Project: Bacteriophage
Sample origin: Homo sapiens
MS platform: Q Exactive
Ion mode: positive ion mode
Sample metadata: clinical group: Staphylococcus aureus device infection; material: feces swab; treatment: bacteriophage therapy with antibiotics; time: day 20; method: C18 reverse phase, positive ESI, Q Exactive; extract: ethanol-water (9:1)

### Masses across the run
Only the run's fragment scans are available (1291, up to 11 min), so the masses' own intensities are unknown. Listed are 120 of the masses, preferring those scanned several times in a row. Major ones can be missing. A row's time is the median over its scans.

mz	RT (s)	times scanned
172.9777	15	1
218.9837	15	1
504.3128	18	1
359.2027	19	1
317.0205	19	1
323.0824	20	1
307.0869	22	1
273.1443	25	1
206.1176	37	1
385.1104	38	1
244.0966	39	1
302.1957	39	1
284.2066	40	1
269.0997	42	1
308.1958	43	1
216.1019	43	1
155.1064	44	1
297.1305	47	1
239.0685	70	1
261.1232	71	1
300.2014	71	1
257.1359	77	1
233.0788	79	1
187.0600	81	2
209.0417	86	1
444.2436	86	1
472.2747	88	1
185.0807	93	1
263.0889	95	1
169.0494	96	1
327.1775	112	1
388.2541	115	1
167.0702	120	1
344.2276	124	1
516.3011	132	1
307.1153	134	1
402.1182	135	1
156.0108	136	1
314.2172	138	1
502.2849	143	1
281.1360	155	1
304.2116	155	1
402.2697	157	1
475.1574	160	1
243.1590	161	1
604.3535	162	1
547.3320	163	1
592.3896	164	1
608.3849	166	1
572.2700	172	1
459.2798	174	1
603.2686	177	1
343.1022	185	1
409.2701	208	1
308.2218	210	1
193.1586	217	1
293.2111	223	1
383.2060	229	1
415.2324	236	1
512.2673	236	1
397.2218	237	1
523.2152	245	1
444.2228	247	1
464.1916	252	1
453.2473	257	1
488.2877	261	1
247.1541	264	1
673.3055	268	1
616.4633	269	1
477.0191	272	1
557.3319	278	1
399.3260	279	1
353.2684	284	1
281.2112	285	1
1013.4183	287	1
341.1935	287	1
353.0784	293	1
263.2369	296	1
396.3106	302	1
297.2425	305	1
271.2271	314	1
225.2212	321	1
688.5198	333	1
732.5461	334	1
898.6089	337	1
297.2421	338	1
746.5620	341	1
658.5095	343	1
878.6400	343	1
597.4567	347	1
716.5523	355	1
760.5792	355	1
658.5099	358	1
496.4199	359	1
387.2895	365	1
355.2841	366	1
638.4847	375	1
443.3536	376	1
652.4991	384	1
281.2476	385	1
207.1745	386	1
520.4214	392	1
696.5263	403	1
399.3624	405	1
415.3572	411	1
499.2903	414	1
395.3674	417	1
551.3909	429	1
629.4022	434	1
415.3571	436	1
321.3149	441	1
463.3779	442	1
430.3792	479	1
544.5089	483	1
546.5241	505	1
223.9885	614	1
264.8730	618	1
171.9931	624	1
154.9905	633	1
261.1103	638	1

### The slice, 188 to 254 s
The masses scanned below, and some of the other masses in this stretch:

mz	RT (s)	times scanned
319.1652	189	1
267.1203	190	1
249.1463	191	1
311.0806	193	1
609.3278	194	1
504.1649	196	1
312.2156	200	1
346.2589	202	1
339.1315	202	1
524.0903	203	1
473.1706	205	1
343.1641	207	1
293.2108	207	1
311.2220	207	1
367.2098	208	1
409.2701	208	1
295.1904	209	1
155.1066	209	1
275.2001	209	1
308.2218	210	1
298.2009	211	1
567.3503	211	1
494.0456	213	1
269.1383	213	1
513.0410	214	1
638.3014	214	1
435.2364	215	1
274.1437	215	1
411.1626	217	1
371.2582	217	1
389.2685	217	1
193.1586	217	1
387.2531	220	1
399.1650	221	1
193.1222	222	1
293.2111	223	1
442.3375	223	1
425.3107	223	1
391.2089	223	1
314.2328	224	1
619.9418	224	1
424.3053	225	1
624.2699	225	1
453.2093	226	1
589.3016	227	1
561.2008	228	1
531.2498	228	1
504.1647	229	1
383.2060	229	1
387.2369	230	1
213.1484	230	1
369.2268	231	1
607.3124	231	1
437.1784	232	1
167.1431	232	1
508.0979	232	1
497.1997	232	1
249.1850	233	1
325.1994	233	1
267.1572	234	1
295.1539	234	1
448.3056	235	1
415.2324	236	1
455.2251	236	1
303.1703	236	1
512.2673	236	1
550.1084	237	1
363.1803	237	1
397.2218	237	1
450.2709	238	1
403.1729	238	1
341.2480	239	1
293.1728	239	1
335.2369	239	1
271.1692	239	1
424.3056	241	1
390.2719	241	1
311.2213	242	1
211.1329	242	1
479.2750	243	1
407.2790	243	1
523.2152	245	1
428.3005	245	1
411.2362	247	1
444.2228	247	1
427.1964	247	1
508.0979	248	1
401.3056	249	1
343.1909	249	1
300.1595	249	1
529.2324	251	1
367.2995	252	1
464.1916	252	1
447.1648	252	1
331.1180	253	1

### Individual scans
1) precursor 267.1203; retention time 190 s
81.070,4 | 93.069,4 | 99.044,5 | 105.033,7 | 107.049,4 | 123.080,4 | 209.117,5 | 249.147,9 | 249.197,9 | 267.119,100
Likely formula C12H20O5 ([M+Na]+, ion C12H20NaO5+). Estimated probability 0.73.
Annotated peaks:
- m/z 81.070 C6H9+ (C6H11NaO5 lost)
- m/z 93.069 C7H9+ (C5H11NaO5 lost)
- m/z 99.044 C5H7O2+ (C7H13NaO3 lost)
- m/z 105.033 C7H5O+
- m/z 107.049 C7H7O+
- m/z 123.080 C8H11O+ (C4H9NaO4 lost)
- m/z 209.117 C12H17O3+
- m/z 267.119 precursor

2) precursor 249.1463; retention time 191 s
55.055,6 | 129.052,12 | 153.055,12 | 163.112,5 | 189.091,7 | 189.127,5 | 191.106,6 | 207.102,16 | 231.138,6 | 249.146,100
Small ions: 55.055 C4H7+.

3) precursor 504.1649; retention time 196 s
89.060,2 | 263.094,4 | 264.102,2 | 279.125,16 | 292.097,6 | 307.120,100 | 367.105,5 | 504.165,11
Tentative formulas, best first: C28H26NO8+, score 0.84. If right, neutral C28H25NO8, [M+H]+.

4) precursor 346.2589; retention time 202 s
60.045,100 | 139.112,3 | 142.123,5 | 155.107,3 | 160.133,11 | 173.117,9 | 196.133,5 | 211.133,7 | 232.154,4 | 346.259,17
Best ion formula, uncertain: C18H36NO5+. This scan alone may not settle the call. Estimated probability 0.88.
Annotated peaks:
- m/z 160.133 C8H18NO2+ (C10H18O3 lost)
- m/z 173.117 C9H17O3+ (C9H19NO2 lost)
- m/z 232.154 C11H22NO4+ (C7H14O lost)
- m/z 346.259 precursor

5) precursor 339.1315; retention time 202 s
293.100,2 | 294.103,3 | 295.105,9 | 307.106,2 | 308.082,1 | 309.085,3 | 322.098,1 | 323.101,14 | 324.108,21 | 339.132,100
Tentative formulas, best first: C18H28BrO+, score 0.23; C17H18F3N2O2+, score 0.15.

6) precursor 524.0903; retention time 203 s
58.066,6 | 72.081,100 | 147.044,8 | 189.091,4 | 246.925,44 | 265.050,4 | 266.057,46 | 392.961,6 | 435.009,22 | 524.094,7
Small ions: 72.081 C4H10N+, 58.066 C3H8N+.

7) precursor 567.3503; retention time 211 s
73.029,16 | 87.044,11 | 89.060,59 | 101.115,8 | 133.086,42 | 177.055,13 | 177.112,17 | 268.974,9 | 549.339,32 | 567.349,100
Precursor loses H2O to 549.339. Tentative formulas, best first: C29H52NaO9+, score 0.70. If right, neutral C29H52O9, [M+Na]+. Assuming C29H52NaO9+: assigned product ions: 549.339 C29H50NaO8+, 177.112 C8H17O4+, 177.055 C10H9O3+, 133.086 C6H13O3+, 89.060 C4H9O2+, 87.044 C4H7O2+, 73.029 C3H5O2+.

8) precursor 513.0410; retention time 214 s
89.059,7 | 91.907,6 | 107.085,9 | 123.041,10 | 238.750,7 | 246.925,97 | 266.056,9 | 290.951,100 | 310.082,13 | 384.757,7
Likely inorganic or metal-containing ion. Estimated probability 0.80.

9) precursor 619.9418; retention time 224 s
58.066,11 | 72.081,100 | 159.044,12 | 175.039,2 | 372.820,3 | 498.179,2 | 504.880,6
Small ions: 72.081 C4H10N+, 58.066 C3H8N+.

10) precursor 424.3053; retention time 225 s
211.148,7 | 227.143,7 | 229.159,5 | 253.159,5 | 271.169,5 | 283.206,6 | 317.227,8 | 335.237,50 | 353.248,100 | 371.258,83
[M+NH4]+ of C24H38O5; probably 3-Dehydrocholic acid, CC(CCC(=O)O)C1CCC2C3C(O)CC4CC(=O)CCC4(C)C3CC(O)C12C or a near isomer. Estimated probability 0.85. Likely class: Steroids and steroid derivatives.
Ranked candidates for C24H38O5 [M+NH4]+:
- 3-Dehydrocholic acid, CC(CCC(=O)O)C1CCC2C3C(O)CC4CC(=O)CCC4(C)C3CC(O)C12C, p=0.38
- something else, p=0.62
Annotated peaks:
- m/z 211.148 C16H19+
- m/z 227.143 C16H19O+
- m/z 229.159 C16H21O+
- m/z 335.237 C24H31O+
- m/z 353.248 C24H33O2+
- m/z 371.258 C24H35O3+ (2 H2O + NH3 lost)

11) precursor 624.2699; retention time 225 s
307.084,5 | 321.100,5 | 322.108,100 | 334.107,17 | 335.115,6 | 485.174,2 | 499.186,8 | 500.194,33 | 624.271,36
Tentative formulas, best first: C36H38N3O7+, score 0.24.

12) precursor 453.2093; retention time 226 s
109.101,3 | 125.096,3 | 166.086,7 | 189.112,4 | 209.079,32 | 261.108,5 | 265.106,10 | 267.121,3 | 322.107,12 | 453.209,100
Likely formula C21H34O9 ([M+Na]+, ion C21H34NaO9+). This scan alone may not settle the call. Estimated probability 0.83.
Annotated peaks:
- m/z 109.101 C8H13+
- m/z 125.096 C8H13O+
- m/z 189.112 C9H17O4+
- m/z 209.079 C9H14NaO4+
- m/z 265.106 C12H18NaO5+ (C9H16O4 lost)
- m/z 267.121 C12H20NaO5+ (C9H14O4 lost)
- m/z 453.209 precursor

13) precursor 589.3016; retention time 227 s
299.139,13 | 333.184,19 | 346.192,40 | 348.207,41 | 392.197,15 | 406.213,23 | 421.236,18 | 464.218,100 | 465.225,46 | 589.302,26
Likely formula C33H40N4O6 ([M+H]+, ion C33H41N4O6+). Estimated probability 0.85. Likely class: Tetrapyrroles and derivatives.
Ranked candidates for C33H40N4O6 [M+H]+:
- CC=C1C(=CC2=NC(=Cc3[nH]c(CC4NC(=O)C(CC)=C4C)c(C)c3CCC(=O)O)C(CCC(=O)O)=C2C)NC(=O)C1C (in silico), p=0.10
- something else, p=0.90
Annotated peaks:
- m/z 299.139 C17H19N2O3+
- m/z 333.184 C21H23N3O+•
- m/z 346.192 C22H24N3O+
- m/z 348.207 C22H26N3O+
- m/z 392.197 C23H26N3O3+ (C10H15NO3 lost)
- m/z 406.213 C24H28N3O3+ (C9H13NO3 lost)
- m/z 464.218 C26H30N3O5+ (C7H11NO lost)
- m/z 465.225 C26H31N3O5+•
- m/z 589.302 precursor

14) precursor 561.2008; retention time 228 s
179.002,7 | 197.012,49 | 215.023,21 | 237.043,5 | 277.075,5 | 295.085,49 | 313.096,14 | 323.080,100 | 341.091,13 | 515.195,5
Tentative formulas, best first: C26H33N4O8S+, score 0.17.

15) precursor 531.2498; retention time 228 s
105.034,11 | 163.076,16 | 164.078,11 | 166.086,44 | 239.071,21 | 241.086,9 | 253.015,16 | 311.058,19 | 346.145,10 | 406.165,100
No annotation.

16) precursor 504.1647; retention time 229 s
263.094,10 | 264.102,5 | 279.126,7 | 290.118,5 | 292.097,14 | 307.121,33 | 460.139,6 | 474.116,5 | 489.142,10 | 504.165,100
Tentative formulas, best first: C28H26NO8+, score 0.71. If right, neutral C28H25NO8, [M+H]+. Assuming C28H26NO8+: assigned product ions: 460.139 C26H22NO7+, 292.097 C18H14NO3+, 290.118 C19H16NO2+, 264.102 C17H14NO2+.

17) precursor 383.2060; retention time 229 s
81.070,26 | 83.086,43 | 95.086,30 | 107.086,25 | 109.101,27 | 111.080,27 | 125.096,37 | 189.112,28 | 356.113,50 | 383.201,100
Small ions: 125.096 C8H13O+, 111.080 C7H11O+, 109.101 C8H13+, 107.086 C8H11+, 95.086 C7H11+, 83.086 C6H11+, 81.070 C6H9+.

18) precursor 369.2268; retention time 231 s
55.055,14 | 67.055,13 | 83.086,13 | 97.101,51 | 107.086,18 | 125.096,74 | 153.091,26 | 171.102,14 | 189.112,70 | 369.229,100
Composition C20H33O6+; not identified further. This scan alone may not settle the call. Estimated probability 0.92.
Annotated peaks:
- m/z 55.055 C4H7+
- m/z 67.055 C5H7+
- m/z 83.086 C6H11+
- m/z 97.101 C7H13+
- m/z 107.086 C8H11+
- m/z 125.096 C8H13O+
- m/z 153.091 C9H13O2+
- m/z 171.102 C9H15O3+ (C11H18O3 lost)
- m/z 189.112 C9H17O4+ (C11H16O2 lost)
- m/z 369.229 precursor

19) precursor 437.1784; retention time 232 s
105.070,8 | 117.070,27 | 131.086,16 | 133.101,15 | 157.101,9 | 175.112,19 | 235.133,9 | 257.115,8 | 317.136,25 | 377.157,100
Precursor loses C2H4O2 to 377.157. Small ions: 157.101 C12H13+, 133.101 C10H13+, 131.086 C10H11+, 117.070 C9H9+, 105.070 C8H9+. Tentative formulas, best first: C20H30NaO9+, score 0.30.

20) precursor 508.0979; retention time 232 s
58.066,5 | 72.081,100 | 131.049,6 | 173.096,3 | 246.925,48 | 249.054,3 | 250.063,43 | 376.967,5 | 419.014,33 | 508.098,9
Small ions: 72.081 C4H10N+. Tentative formulas, best first: C20H24NNaO11P+, score 0.49; C17H28KNO12P+, score 0.09.

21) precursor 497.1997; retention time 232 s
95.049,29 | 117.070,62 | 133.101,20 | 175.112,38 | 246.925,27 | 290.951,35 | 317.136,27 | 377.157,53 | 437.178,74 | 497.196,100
Precursor loses C2H4O2 to 437.178, C6H12O6 to 317.136. Small ions: 133.101 C10H13+, 117.070 C9H9+, 95.049 C6H7O+. Tentative formulas, best first: C22H34NaO11+, score 0.19.

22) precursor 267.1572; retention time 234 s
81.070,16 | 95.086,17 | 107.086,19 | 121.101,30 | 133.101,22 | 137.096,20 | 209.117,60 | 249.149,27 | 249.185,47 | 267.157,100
Best ion formula, uncertain: C13H24NaO4+. The call may need more than this one scan. Estimated probability 0.58.
Ranked candidates for C13H24O4 [M+Na]+:
- Brassylic acid, O=C(O)CCCCCCCCCCCC(=O)O, p=0.19
- CC(C)C(O)C1(C)CCC(C(=O)O)C(C)(C)O1, p=0.03
- something else, p=0.78
Annotated peaks:
- m/z 81.070 C6H9+ (C7H15NaO4 lost)
- m/z 95.086 C7H11+ (C6H13NaO4 lost)
- m/z 107.086 C8H11+
- m/z 121.101 C9H13+
- m/z 133.101 C10H13+
- m/z 137.096 C9H13O+
- m/z 267.157 precursor

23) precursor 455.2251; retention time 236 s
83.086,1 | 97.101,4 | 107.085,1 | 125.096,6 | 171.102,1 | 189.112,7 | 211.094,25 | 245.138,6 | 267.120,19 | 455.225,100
Best ion formula, uncertain: C21H36NaO9+.
Annotated peaks:
- m/z 83.086 C6H11+
- m/z 97.101 C7H13+
- m/z 107.085 C8H11+
- m/z 125.096 C8H13O+
- m/z 171.102 C9H15O3+
- m/z 189.112 C9H17O4+
- m/z 211.094 C9H16NaO4+
- m/z 245.138 C12H21O5+
- m/z 267.120 C12H20NaO5+ (C9H16O4 lost)
- m/z 455.225 precursor

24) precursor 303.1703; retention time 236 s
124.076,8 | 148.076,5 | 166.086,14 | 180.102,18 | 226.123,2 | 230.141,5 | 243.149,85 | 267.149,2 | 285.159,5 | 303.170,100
[M+H]+ of C17H22N2O3; a weak lead is CCC1=C(C)C(=O)NC1=Cc1[nH]c(C)c(CCC(=O)O)c1C or something close to it. Estimated probability 0.52. Likely class: Tetrapyrroles and derivatives.
Ranked candidates for C17H22N2O3 [M+H]+:
- CCC1=C(C)C(=O)NC1=Cc1[nH]c(C)c(CCC(=O)O)c1C, p=0.29
- CCC1=C(CC)C(=Cc2[nH]cc(CCC(=O)O)c2C)NC1=O, p=0.05
- CCC1=C(C)C(=O)NC1=Cc1cc(C)c(CCCC(=O)O)[nH]1, p=0.04
- something else, p=0.62
Annotated peaks:
- m/z 124.076 C7H10NO+ (C10H13NO2 lost)
- m/z 148.076 C9H10NO+ (C8H13NO2 lost)
- m/z 166.086 C9H12NO2+ (C8H11NO lost)
- m/z 180.102 C10H14NO2+ (C7H9NO lost)
- m/z 243.149 C15H19N2O+ (C2H4O2 lost)
- m/z 285.159 C17H21N2O2+ (H2O lost)
- m/z 303.170 precursor

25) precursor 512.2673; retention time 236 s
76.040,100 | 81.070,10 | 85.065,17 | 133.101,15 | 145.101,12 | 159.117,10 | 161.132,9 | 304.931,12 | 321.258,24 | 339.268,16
Likely formula C26H41NO7S ([M+H]+, ion C26H42NO7S+). Estimated probability 0.72.
Ranked candidates:
- CC(CCC(=O)NCC(=O)O)C1CCC2C3CC=C4CC(OS(=O)(=O)O)CCC4(C)C3CCC12C as [M+H]+, p=0.27
- CC(CCC(=O)NCC(=O)O)C1CCC2C3C(O)CC4CC(OS(=O)(=O)O)CCC4(C)C3CCC12C as [M+H-H2O]+, p=0.05
- something else, p=0.68
Annotated peaks:
- m/z 76.040 C2H6NO2+
- m/z 81.070 C6H9+
- m/z 85.065 C5H9O+
- m/z 133.101 C10H13+
- m/z 145.101 C11H13+
- m/z 159.117 C12H15+
- m/z 161.132 C12H17+
- m/z 321.258 C24H33+
- m/z 339.268 C24H35O+ (C2H7NO6S lost)

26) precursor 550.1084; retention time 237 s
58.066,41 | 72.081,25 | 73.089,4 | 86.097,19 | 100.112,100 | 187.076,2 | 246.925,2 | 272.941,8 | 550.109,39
Small ions: 100.112 C6H14N+, 86.097 C5H12N+, 72.081 C4H10N+, 58.066 C3H8N+. Often a marker: 86.097 (leucine or isoleucine immonium); isomers are possible. Tentative formulas, best first: C22H26NNaO12P+, score 0.35.

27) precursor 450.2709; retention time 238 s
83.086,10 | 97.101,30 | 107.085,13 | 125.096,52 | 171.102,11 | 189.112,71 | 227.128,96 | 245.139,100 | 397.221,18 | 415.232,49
Best ion formula, uncertain: C21H40NO9+.
Annotated peaks:
- m/z 83.086 C6H11+
- m/z 97.101 C7H13+
- m/z 107.085 C8H11+
- m/z 125.096 C8H13O+
- m/z 171.102 C9H15O3+
- m/z 189.112 C9H17O4+
- m/z 227.128 C12H19O4+
- m/z 245.139 C12H21O5+
- m/z 397.221 C21H33O7+ (2 H2O + NH3 lost)
- m/z 415.232 C21H35O8+ (H2O + NH3 lost)

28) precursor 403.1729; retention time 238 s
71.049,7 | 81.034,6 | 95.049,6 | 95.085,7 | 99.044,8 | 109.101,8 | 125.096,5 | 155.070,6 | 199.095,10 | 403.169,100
Small ions: 155.070 C8H11O3+, 125.096 C8H13O+, 109.101 C8H13+, 95.085 C7H11+, 95.049 C6H7O+, 81.034 C5H5O+, 71.049 C4H7O+.

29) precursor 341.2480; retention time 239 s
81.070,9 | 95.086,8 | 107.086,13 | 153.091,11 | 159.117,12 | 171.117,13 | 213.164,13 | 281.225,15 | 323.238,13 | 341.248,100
Likely formula C23H36O4 ([M+H-2H2O]+, ion C23H33O2+). Estimated probability 0.83. Likely class: Steroids and steroid derivatives.
Ranked candidates for C23H36O4 [M+H-2H2O]+:
- CC(CC(=O)O)C1CCC2C3C=CC4CC(O)CCC4(C)C3CC(O)C12C, p=0.08
- CC(CC(=O)O)C1C=CC2C3C(O)CC4CC(O)CCC4(C)C3CCC12C (in silico), p=0.03
- something else, p=0.89
Annotated peaks:
- m/z 81.070 C6H9+
- m/z 95.086 C7H11+
- m/z 107.086 C8H11+
- m/z 153.091 C9H13O2+ (C14H20 lost)
- m/z 159.117 C12H15+ (C11H18O2 lost)
- m/z 171.117 C13H15+ (C10H18O2 lost)
- m/z 213.164 C16H21+ (C7H12O2 lost)
- m/z 323.238 C23H31O+ (H2O lost)
- m/z 341.248 precursor

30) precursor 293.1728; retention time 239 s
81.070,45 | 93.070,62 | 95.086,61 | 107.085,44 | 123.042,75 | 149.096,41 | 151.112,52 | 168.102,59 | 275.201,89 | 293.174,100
Composition C15H26NaO4+; not identified further. May be an in-source fragment. Estimated probability 0.97.
Annotated peaks:
- m/z 81.070 C6H9+
- m/z 93.070 C7H9+
- m/z 95.086 C7H11+ (C8H15NaO4 lost)
- m/z 107.085 C8H11+ (C7H15NaO4 lost)
- m/z 123.042 C5H8NaO2+ (C10H18O2 lost)
- m/z 149.096 C10H13O+
- m/z 151.112 C10H15O+ (C5H11NaO3 lost)
- m/z 293.174 precursor

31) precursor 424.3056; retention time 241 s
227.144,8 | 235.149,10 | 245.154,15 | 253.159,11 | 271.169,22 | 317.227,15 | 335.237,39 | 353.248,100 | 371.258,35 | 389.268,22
Tentatively 7-Ketodeoxycholic acid, CC(CCC(=O)O)C1CCC2C3C(=O)CC4CC(O)CCC4(C)C3CC(O)C12C (C24H38O5, [M+NH4]+). Estimated probability 0.66. Likely class: Steroids and steroid derivatives.
Ranked candidates for C24H38O5 [M+NH4]+:
- 7-Ketodeoxycholic acid, CC(CCC(=O)O)C1CCC2C3C(=O)CC4CC(O)CCC4(C)C3CC(O)C12C, p=0.66
- something else, p=0.34
Annotated peaks:
- m/z 227.144 C16H19O+
- m/z 335.237 C24H31O+
- m/z 353.248 C24H33O2+
- m/z 371.258 C24H35O3+ (2 H2O + NH3 lost)
- m/z 389.268 C24H37O4+ (H2O + NH3 lost)

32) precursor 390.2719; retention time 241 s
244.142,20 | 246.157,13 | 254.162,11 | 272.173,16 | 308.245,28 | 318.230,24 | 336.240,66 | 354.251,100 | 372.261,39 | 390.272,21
Precursor loses H2O to 372.261, 2 H2O to 354.251, 3 H2O to 336.240.

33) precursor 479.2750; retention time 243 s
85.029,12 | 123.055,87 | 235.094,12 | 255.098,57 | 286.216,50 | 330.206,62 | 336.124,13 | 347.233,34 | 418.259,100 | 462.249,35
Best ion formula, uncertain: C25H39N2O7+. Estimated probability 0.88.
Annotated peaks:
- m/z 85.029 C4H5O2+
- m/z 123.055 C6H7N2O+
- m/z 235.094 C8H15N2O6+
- m/z 255.098 C11H15N2O5+
- m/z 286.216 C19H28NO+ (C6H11NO6 lost)
- m/z 330.206 C20H28NO3+ (C5H11NO4 lost)
- m/z 347.233 C20H31N2O3+ (C5H8O4 lost)
- m/z 418.259 C24H36NO5+ (CH3NO2 lost)
- m/z 462.249 C25H36NO7+ (NH3 lost)

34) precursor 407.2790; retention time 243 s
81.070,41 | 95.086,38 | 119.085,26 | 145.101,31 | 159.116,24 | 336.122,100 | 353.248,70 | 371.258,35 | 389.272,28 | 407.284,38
Appears at about the same time as scan 31, and the two masses fit one molecule, C24H38O5, as [M+NH4]+ there and [M+H]+ here. That would make the ion C24H39O5+.
Annotated peaks:
- m/z 81.070 C6H9+
- m/z 95.086 C7H11+
- m/z 119.085 C9H11+
- m/z 145.101 C11H13+
- m/z 159.116 C12H15+
- m/z 353.248 C24H33O2+ (3 H2O lost)
- m/z 371.258 C24H35O3+ (2 H2O lost)

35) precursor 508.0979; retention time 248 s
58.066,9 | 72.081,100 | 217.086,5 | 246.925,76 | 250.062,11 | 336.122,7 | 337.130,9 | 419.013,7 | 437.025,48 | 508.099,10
Small ions: 72.081 C4H10N+, 58.066 C3H8N+.

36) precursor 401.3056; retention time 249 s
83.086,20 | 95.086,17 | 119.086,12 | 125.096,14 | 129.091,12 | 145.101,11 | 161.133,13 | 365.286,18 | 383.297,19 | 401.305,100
Best ion formula, uncertain: C26H41O3+. Estimated probability 0.84.
Ranked candidates for C26H40O3 [M+H]+:
- Inecalcitol, CC(CC#CC(C)(C)O)C1CCC2C(=CC=C3CC(O)CC(O)C3)CCCC21C, p=0.25
- something else, p=0.75
Annotated peaks:
- m/z 83.086 C6H11+
- m/z 95.086 C7H11+
- m/z 119.086 C9H11+
- m/z 125.096 C8H13O+
- m/z 129.091 C7H13O2+
- m/z 145.101 C11H13+
- m/z 161.133 C12H17+
- m/z 401.305 precursor

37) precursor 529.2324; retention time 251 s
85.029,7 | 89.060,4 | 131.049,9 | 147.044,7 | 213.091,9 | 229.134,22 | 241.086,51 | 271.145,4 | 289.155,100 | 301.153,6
Small ions: 85.029 C4H5O2+. Tentative formulas, best first: C23H37N4O8S+, score 0.11.

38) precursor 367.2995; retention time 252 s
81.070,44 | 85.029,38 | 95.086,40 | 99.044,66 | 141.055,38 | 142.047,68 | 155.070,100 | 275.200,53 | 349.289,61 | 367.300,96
Best ion formula, uncertain: C26H39O+. May be an in-source fragment. Estimated probability 0.59.
Annotated peaks:
- m/z 81.070 C6H9+
- m/z 95.086 C7H11+
- m/z 349.289 C26H37+ (H2O lost)
- m/z 367.300 precursor

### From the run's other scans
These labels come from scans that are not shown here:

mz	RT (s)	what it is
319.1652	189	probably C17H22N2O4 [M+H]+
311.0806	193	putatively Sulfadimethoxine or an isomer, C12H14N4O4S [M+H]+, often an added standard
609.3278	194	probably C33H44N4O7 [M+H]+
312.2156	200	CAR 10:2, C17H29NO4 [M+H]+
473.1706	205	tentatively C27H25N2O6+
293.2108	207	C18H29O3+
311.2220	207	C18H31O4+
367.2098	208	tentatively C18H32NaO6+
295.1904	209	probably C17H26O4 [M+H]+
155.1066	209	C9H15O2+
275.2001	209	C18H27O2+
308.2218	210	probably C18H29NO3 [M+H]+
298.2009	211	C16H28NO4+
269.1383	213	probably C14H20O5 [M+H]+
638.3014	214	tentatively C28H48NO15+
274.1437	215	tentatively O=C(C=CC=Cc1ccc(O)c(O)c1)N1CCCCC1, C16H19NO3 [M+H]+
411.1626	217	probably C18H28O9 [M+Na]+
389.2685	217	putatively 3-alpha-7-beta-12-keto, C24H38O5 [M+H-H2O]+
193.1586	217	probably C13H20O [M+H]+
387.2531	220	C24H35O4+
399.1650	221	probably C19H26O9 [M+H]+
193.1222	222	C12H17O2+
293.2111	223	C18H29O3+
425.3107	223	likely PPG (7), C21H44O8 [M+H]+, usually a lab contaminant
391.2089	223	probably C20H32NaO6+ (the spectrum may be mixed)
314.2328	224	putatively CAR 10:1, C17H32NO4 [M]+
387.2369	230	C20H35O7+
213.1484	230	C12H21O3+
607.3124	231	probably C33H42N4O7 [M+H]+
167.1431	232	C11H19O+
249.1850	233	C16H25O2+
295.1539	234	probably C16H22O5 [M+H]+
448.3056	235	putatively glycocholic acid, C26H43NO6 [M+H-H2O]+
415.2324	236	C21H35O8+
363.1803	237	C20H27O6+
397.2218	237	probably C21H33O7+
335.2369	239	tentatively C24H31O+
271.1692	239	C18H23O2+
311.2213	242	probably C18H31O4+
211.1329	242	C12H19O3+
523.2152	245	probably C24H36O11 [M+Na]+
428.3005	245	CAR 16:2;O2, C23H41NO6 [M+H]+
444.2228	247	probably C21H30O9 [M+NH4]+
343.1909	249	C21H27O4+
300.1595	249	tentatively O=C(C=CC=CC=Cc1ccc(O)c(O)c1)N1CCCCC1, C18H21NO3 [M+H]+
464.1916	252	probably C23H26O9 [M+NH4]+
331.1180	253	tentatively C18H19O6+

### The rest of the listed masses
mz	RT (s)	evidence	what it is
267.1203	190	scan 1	probably C12H20O5 [M+Na]+
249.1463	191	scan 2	unknown
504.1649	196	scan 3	unknown
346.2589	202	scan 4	tentatively C18H36NO5+
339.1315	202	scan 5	unknown
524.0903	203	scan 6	unknown
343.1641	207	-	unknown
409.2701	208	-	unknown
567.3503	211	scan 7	unknown
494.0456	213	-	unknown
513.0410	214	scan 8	probably an inorganic or metal-containing ion
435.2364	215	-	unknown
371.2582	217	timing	probably [M+H-2H2O]+ of the molecule that gives 389.2685 (putatively 3-alpha-7-beta-12-keto)
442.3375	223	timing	probably [M+NH4]+ of the molecule that gives 425.3107 (likely PPG (7)), usually a lab contaminant
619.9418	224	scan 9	unknown
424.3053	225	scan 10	likely 3-Dehydrocholic acid or an isomer, C24H38O5 [M+NH4]+
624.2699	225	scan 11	unknown
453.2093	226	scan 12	probably C21H34O9 [M+Na]+
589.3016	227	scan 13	probably C33H40N4O6 [M+H]+
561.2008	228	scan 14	unknown
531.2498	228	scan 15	unknown
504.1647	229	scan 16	unknown
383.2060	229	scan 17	unknown
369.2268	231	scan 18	probably C20H33O6+
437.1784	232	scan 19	unknown
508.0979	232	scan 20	unknown
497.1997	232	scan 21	unknown
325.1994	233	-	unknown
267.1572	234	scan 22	tentatively C13H24NaO4+
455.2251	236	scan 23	tentatively C21H36NaO9+
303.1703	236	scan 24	tentatively CCC1=C(C)C(=O)NC1=Cc1[nH]c(C)c(CCC(=O)O)c1C or an isomer, C17H22N2O3 [M+H]+
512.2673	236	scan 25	probably C26H41NO7S [M+H]+
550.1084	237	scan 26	unknown
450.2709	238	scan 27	tentatively C21H40NO9+
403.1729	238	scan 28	unknown
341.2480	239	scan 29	probably C23H36O4 [M+H-2H2O]+
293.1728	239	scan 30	probably C15H26NaO4+
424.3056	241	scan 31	tentatively 7-Ketodeoxycholic acid, C24H38O5 [M+NH4]+
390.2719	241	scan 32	unknown
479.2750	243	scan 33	tentatively C25H39N2O7+
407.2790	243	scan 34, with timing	probably [M+H]+ of the molecule that gives 424.3056 (tentatively 7-Ketodeoxycholic acid)
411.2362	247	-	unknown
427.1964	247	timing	probably [M+H]+ of the molecule that gives 444.2228 (C21H30O9)
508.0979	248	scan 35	unknown
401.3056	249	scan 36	tentatively C26H41O3+
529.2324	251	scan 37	unknown
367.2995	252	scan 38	tentatively C26H39O+
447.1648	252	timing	probably [M+H]+ of the molecule that gives 464.1916 (C23H26O9)

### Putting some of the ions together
- At 217 s, 2 masses probably come from one molecule, putatively 3-alpha-7-beta-12-keto (C24H38O5): 389.2685 [M+H-H2O]+ and 371.2582 [M+H-2H2O]+.
- At 223 s, 2 masses probably come from one molecule, likely PPG (7) (C21H44O8), usually a lab contaminant: 425.3107 [M+H]+ and 442.3375 [M+NH4]+.
- At 241 s, 2 masses probably come from one molecule, tentatively 7-Ketodeoxycholic acid (C24H38O5): 424.3056 [M+NH4]+ and 407.2790 [M+H]+.
- At 247 s, 2 masses probably come from one molecule, C21H30O9: 444.2228 [M+NH4]+ and 427.1964 [M+H]+.
- At 252 s, 2 masses probably come from one molecule, C23H26O9: 464.1916 [M+NH4]+ and 447.1648 [M+H]+.